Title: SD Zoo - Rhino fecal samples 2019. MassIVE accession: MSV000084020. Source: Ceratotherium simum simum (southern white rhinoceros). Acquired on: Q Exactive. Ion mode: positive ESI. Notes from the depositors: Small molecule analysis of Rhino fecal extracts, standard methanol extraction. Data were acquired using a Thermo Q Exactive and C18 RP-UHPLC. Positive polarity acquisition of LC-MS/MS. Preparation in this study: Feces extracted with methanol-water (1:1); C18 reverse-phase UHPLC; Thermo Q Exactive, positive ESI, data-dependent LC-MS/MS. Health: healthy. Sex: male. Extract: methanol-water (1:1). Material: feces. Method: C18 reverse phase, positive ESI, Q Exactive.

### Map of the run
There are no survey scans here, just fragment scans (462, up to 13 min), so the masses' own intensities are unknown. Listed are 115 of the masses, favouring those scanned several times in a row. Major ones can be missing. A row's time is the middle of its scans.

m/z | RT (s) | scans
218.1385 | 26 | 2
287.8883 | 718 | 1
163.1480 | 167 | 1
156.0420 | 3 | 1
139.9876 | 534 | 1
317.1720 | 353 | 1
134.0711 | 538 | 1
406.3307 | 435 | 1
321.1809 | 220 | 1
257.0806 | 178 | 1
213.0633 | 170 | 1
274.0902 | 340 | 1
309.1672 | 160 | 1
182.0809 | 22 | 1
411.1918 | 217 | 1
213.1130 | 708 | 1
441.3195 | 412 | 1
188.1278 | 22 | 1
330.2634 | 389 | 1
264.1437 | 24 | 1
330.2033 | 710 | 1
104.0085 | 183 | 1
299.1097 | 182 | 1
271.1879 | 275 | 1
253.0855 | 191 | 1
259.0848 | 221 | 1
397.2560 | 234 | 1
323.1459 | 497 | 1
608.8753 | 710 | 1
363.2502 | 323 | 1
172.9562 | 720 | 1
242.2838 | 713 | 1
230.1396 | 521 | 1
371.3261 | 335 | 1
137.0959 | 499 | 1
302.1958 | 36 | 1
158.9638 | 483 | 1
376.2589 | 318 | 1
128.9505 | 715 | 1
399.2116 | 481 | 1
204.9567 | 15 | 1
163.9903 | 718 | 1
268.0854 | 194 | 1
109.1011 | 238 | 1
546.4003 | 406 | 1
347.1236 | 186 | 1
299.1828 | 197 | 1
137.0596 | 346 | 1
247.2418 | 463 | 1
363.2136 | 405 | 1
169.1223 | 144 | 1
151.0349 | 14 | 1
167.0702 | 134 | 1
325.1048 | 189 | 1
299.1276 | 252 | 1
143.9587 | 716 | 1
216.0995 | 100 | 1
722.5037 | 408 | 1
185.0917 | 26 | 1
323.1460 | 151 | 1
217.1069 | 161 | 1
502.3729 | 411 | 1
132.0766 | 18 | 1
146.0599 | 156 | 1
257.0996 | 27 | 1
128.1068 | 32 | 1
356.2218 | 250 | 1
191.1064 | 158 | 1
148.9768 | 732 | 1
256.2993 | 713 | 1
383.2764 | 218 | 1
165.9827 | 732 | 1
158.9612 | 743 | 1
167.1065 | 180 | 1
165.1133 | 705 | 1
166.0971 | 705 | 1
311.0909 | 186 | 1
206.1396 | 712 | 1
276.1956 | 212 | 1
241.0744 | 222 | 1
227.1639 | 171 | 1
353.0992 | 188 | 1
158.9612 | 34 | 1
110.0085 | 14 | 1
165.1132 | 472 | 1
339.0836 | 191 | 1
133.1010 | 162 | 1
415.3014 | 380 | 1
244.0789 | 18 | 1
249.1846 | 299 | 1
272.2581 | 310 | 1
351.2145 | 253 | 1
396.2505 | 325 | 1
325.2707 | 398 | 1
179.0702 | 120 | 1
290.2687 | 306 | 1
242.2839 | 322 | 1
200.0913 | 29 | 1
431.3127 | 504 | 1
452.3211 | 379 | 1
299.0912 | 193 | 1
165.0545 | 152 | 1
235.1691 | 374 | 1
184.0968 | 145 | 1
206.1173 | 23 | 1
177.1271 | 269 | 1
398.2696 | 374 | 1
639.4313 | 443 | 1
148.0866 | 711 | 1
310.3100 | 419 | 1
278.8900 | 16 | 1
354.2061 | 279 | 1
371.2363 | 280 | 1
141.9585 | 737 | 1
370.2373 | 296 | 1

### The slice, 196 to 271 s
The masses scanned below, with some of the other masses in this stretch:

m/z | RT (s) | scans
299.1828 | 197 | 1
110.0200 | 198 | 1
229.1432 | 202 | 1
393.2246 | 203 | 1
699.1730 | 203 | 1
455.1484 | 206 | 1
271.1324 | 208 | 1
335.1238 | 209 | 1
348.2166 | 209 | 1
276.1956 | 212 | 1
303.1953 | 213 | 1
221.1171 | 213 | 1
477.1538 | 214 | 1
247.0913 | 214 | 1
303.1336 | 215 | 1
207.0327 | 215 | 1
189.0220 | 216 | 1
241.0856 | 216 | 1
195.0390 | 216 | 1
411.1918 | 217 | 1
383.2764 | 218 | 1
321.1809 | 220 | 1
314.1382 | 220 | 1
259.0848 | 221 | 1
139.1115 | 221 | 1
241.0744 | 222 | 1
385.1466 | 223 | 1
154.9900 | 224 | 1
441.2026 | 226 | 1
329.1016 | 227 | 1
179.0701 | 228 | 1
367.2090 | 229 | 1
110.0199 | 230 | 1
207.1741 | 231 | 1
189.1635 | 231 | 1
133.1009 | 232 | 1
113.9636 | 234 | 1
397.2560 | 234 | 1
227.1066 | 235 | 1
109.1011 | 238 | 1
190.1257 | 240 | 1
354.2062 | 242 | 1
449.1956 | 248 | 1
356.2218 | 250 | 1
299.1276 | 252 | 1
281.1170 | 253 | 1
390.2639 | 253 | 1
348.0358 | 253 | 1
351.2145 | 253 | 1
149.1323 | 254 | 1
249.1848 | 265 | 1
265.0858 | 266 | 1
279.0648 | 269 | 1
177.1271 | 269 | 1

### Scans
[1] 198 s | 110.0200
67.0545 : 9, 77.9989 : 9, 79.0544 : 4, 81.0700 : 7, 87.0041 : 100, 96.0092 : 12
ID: Reads as inorganic or metal-containing ion. A better scan would help confirm this.

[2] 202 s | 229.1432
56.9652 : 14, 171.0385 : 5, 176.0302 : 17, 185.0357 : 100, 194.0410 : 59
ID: The ion is C12H21O4+. Another ion of the same compound would help confirm this. Much of the strong signal is not assigned to this ion.

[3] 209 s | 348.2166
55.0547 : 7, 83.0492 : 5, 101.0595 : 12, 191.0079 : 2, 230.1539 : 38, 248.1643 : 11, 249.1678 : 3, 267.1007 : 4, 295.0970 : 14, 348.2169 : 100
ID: Tentative composition C20H30NO4+.
Chance of each structure for C20H30NO4 [M]+: O=C(O)CCCCCCCC=Cc1cccc[n+]1CCCCC(=O)O (in silico) (0.13); O=C(O)CCCCCCCC=Cc1ccc[n+](CCCCC(=O)O)c1 (in silico) (0.04); other (0.83)

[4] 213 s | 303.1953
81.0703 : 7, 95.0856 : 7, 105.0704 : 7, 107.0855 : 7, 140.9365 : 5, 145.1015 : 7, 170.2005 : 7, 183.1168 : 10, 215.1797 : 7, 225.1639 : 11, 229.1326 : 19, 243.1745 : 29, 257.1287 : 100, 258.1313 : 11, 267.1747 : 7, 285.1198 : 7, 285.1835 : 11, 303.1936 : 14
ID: Fragments: 243.1745 C17H23O+, 225.1639 C17H21+, 215.1797 C16H23+, 183.1168 C14H15+, 145.1015 C11H13+, 107.0855 C8H11+. Tentative composition C19H27O3+. Much of the strong signal is not assigned to this ion.

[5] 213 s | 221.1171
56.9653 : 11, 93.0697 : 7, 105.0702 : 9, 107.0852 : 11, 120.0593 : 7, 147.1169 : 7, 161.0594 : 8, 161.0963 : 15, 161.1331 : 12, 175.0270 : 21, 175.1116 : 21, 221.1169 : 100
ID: Assigned product ions: 175.1116 C12H15O+, 161.0963 C11H13O+, 107.0852 C8H11+. The ion is C13H17O3+.
Chance of each structure for C13H16O3 [M+H]+: CC1(C)CCCC2=C1C1OC(=O)CC1C2=O (0.15); CC1(C)C2CC=C(C3CC(=O)OC3=O)C1C2 (0.04); CC1(C)CCC(=O)C2=C1C1OC(=O)CC1C2 (0.04); other (0.77)

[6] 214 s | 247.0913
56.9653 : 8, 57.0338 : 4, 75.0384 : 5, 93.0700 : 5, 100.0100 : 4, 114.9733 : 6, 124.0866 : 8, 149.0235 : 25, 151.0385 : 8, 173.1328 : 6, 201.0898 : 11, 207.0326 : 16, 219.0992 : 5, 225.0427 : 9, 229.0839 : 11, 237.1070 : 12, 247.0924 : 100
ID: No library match. No confident formula. Small ions: 124.0866 C6H10N3+, 93.0700 C7H9+, 57.0338 C3H5O+.

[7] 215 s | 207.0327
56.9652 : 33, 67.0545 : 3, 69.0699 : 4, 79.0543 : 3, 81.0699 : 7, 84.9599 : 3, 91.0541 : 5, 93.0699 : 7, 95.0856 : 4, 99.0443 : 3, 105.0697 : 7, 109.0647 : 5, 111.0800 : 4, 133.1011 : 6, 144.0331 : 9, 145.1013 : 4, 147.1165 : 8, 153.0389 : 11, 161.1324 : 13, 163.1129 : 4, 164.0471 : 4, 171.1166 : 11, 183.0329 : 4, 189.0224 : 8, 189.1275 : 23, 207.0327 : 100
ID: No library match. No confident formula. Mass differences fit H2O to 189.0224. Small ions: 111.0800 C7H11O+, 109.0647 C7H9O+, 91.0541 C7H7+, 81.0699 C6H9+, 69.0699 C5H9+.

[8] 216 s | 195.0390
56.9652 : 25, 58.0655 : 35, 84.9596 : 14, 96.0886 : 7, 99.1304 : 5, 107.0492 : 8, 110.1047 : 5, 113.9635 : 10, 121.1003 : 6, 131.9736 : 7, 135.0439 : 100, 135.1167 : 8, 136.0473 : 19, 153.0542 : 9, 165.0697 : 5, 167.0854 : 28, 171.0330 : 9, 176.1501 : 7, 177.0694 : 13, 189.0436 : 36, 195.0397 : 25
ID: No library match. No confident formula.

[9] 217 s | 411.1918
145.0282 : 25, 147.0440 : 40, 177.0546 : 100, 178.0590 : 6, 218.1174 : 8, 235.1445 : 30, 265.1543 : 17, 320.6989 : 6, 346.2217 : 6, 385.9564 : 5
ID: Peaks explained: 265.1543 C14H21N2O3+, 235.1445 C13H19N2O2+, 218.1174 C13H16NO2+, 177.0546 C10H9O3+, 147.0440 C9H7O2+, 145.0282 C9H5O2+. [M+H]+ of C23H26N2O5, probably COc1cc(C=CC(=O)NCCCCNC(=O)C=Cc2ccc(O)cc2)ccc1O. Class: Cinnamic acids and derivatives.
Chance of each structure for C23H26N2O5 [M+H]+: COc1cc(C=CC(=O)NCCCCNC(=O)C=Cc2ccc(O)cc2)ccc1O (0.71); Coumaroyl feruloylputrescine, COc1cc(C=CC(=O)N(CCCCN)C(=O)C=Cc2ccc(O)cc2)ccc1O (0.04); other (0.25)

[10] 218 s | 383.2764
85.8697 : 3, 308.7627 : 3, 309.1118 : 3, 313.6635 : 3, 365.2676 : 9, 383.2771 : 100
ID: Tentative composition C20H40NaO5+. A better scan would help confirm this.

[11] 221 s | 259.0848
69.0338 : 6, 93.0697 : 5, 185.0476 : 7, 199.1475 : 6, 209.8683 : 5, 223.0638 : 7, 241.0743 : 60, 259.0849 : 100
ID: Reads as metal adduct ion.

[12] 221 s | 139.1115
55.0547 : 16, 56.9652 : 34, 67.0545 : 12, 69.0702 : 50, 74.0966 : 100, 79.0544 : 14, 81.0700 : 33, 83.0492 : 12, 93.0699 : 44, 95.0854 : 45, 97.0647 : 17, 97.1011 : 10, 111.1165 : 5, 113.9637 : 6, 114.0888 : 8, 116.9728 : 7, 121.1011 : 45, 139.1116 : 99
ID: The ion is C9H15O+.
Chance of each structure: Trans,cis-2,6-Nonadienal, CCC=CCCC=CC=O as [M+H]+ (0.10); 4-Hydroxynonenal, CCCCCC(O)C=CC=O as [M+H-H2O]+ (0.05); 2-prop-2-enylcyclohexan-1-one, C=CCC1CCCCC1=O as [M+H]+ (0.03); other (0.82)

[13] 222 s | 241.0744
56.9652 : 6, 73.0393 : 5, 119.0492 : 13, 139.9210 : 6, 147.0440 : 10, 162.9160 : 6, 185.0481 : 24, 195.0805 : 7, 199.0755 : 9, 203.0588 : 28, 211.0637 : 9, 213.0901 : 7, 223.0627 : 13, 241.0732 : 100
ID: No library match. No confident formula. Mass differences fit CH2O to 211.0637. Small ions: 73.0393 C2H5N2O+.

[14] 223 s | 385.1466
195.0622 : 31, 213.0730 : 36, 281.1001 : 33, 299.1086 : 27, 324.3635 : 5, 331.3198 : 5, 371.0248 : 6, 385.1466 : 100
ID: [M+Na]+ of C16H26O9, probably CC(O)CC(=O)OC(C)CC(=O)OC(C)CC(=O)OC(C)CC(=O)O. Class: Carboxylic acids and derivatives.
Chance of each structure for C16H26O9 [M+Na]+: CC(O)CC(=O)OC(C)CC(=O)OC(C)CC(=O)OC(C)CC(=O)O (0.78); other (0.22)

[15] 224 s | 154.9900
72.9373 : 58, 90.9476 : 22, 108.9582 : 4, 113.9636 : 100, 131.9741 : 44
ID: Reads as inorganic or metal-containing ion.

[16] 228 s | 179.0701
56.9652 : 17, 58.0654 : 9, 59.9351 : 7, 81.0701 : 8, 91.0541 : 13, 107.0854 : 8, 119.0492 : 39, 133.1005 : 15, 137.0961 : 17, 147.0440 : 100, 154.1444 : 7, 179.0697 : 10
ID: Tentatively Methyl 4-hydroxycinnamate, COC(=O)C=Cc1ccc(O)cc1 (C10H10O3, [M+H]+).
Chance of each structure for C10H10O3 [M+H]+: Methyl 4-hydroxycinnamate, COC(=O)C=Cc1ccc(O)cc1 (0.64); methyl (2E)-3-(3-hydroxyphenyl)acrylate, COC(=O)C=Cc1cccc(O)c1 (0.04); other (0.32)

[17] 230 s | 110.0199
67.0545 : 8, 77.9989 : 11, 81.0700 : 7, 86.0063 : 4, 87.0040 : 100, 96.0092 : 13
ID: Reads as inorganic or metal-containing ion. A better scan would help confirm this.

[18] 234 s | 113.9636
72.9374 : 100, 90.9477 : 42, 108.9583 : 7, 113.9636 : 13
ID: Likely iron adduct ion: FeC2H4NO+.

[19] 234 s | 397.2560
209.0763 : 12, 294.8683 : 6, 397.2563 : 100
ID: Tentative composition C20H38NaO6+. A better scan would help confirm this.

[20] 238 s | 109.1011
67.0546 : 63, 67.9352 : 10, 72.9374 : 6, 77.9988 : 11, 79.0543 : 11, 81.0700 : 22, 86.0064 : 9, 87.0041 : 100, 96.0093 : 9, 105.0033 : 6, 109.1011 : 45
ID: The ion is C8H13+. A better scan would help confirm this.

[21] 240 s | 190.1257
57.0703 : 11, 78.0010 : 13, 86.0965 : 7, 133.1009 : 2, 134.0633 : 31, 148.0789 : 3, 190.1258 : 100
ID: Likely formula C9H19NOS ([M+H]+, ion C9H20NOS+).

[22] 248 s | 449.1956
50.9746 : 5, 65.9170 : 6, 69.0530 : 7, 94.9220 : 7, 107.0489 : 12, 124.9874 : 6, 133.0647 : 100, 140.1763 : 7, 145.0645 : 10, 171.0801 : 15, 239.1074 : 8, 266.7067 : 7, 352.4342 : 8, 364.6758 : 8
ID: Likely formula C27H28O6 ([M+H]+, ion C27H29O6+).

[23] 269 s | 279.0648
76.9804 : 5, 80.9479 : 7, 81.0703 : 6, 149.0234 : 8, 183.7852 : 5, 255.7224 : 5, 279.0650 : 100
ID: Tentative composition C17H11O4+. A better scan would help confirm this.

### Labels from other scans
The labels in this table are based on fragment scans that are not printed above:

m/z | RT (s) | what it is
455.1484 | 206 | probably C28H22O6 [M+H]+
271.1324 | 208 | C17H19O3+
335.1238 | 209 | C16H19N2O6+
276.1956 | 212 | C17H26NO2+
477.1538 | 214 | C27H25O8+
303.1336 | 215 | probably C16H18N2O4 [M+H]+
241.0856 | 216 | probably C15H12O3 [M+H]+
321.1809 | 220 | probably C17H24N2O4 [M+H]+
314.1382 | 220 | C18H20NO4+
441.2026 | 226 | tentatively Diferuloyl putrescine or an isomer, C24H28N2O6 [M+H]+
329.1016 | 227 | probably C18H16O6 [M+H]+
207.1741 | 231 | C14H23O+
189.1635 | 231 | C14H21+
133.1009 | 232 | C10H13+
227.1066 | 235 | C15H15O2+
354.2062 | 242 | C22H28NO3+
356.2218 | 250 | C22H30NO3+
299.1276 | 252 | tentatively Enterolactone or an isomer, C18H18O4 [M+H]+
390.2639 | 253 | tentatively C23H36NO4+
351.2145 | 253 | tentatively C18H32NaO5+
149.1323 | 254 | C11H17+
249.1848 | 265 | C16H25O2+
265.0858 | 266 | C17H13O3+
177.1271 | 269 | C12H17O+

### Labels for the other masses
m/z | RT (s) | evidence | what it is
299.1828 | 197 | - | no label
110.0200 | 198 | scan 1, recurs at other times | probably an inorganic or metal-containing ion (perhaps background, or a peak's tail)
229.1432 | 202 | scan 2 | probably C12H21O4+ (the spectrum may be mixed)
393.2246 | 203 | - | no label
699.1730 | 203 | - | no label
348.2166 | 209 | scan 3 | tentatively C20H30NO4+
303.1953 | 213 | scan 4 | tentatively C19H27O3+ (the spectrum may be mixed)
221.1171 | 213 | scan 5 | C13H17O3+
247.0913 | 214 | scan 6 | no label
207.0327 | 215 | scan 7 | no label
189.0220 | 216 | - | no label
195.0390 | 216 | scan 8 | no label
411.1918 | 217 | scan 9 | likely COc1cc(C=CC(=O)NCCCCNC(=O)C=Cc2ccc(O)cc2)ccc1O, C23H26N2O5 [M+H]+
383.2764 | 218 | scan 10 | tentatively C20H40NaO5+
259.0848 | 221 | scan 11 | probably a metal adduct ion
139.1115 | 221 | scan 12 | C9H15O+
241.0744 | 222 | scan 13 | no label
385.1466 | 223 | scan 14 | likely CC(O)CC(=O)OC(C)CC(=O)OC(C)CC(=O)OC(C)CC(=O)O, C16H26O9 [M+Na]+
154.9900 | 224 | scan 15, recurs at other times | probably an inorganic or metal-containing ion (perhaps background, or a peak's tail)
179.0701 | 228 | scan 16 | tentatively Methyl 4-hydroxycinnamate, C10H10O3 [M+H]+
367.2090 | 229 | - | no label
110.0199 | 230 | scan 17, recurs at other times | probably an inorganic or metal-containing ion (perhaps background, or a peak's tail)
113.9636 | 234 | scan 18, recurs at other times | probably an iron adduct ion (perhaps background, or a peak's tail)
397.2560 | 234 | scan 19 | tentatively C20H38NaO6+
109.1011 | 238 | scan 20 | probably C8H13+
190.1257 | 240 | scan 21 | probably C9H19NOS [M+H]+
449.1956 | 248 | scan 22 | probably C27H28O6 [M+H]+
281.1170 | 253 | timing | probably [M+H-H2O]+ of the molecule that gives 299.1276 (tentatively Enterolactone or an isomer)
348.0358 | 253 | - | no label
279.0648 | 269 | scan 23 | tentatively C17H11O4+

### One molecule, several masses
- At 252 s, 2 masses probably come from one molecule, tentatively Enterolactone or an isomer (C18H18O4): 299.1276 [M+H]+ and 281.1170 [M+H-H2O]+.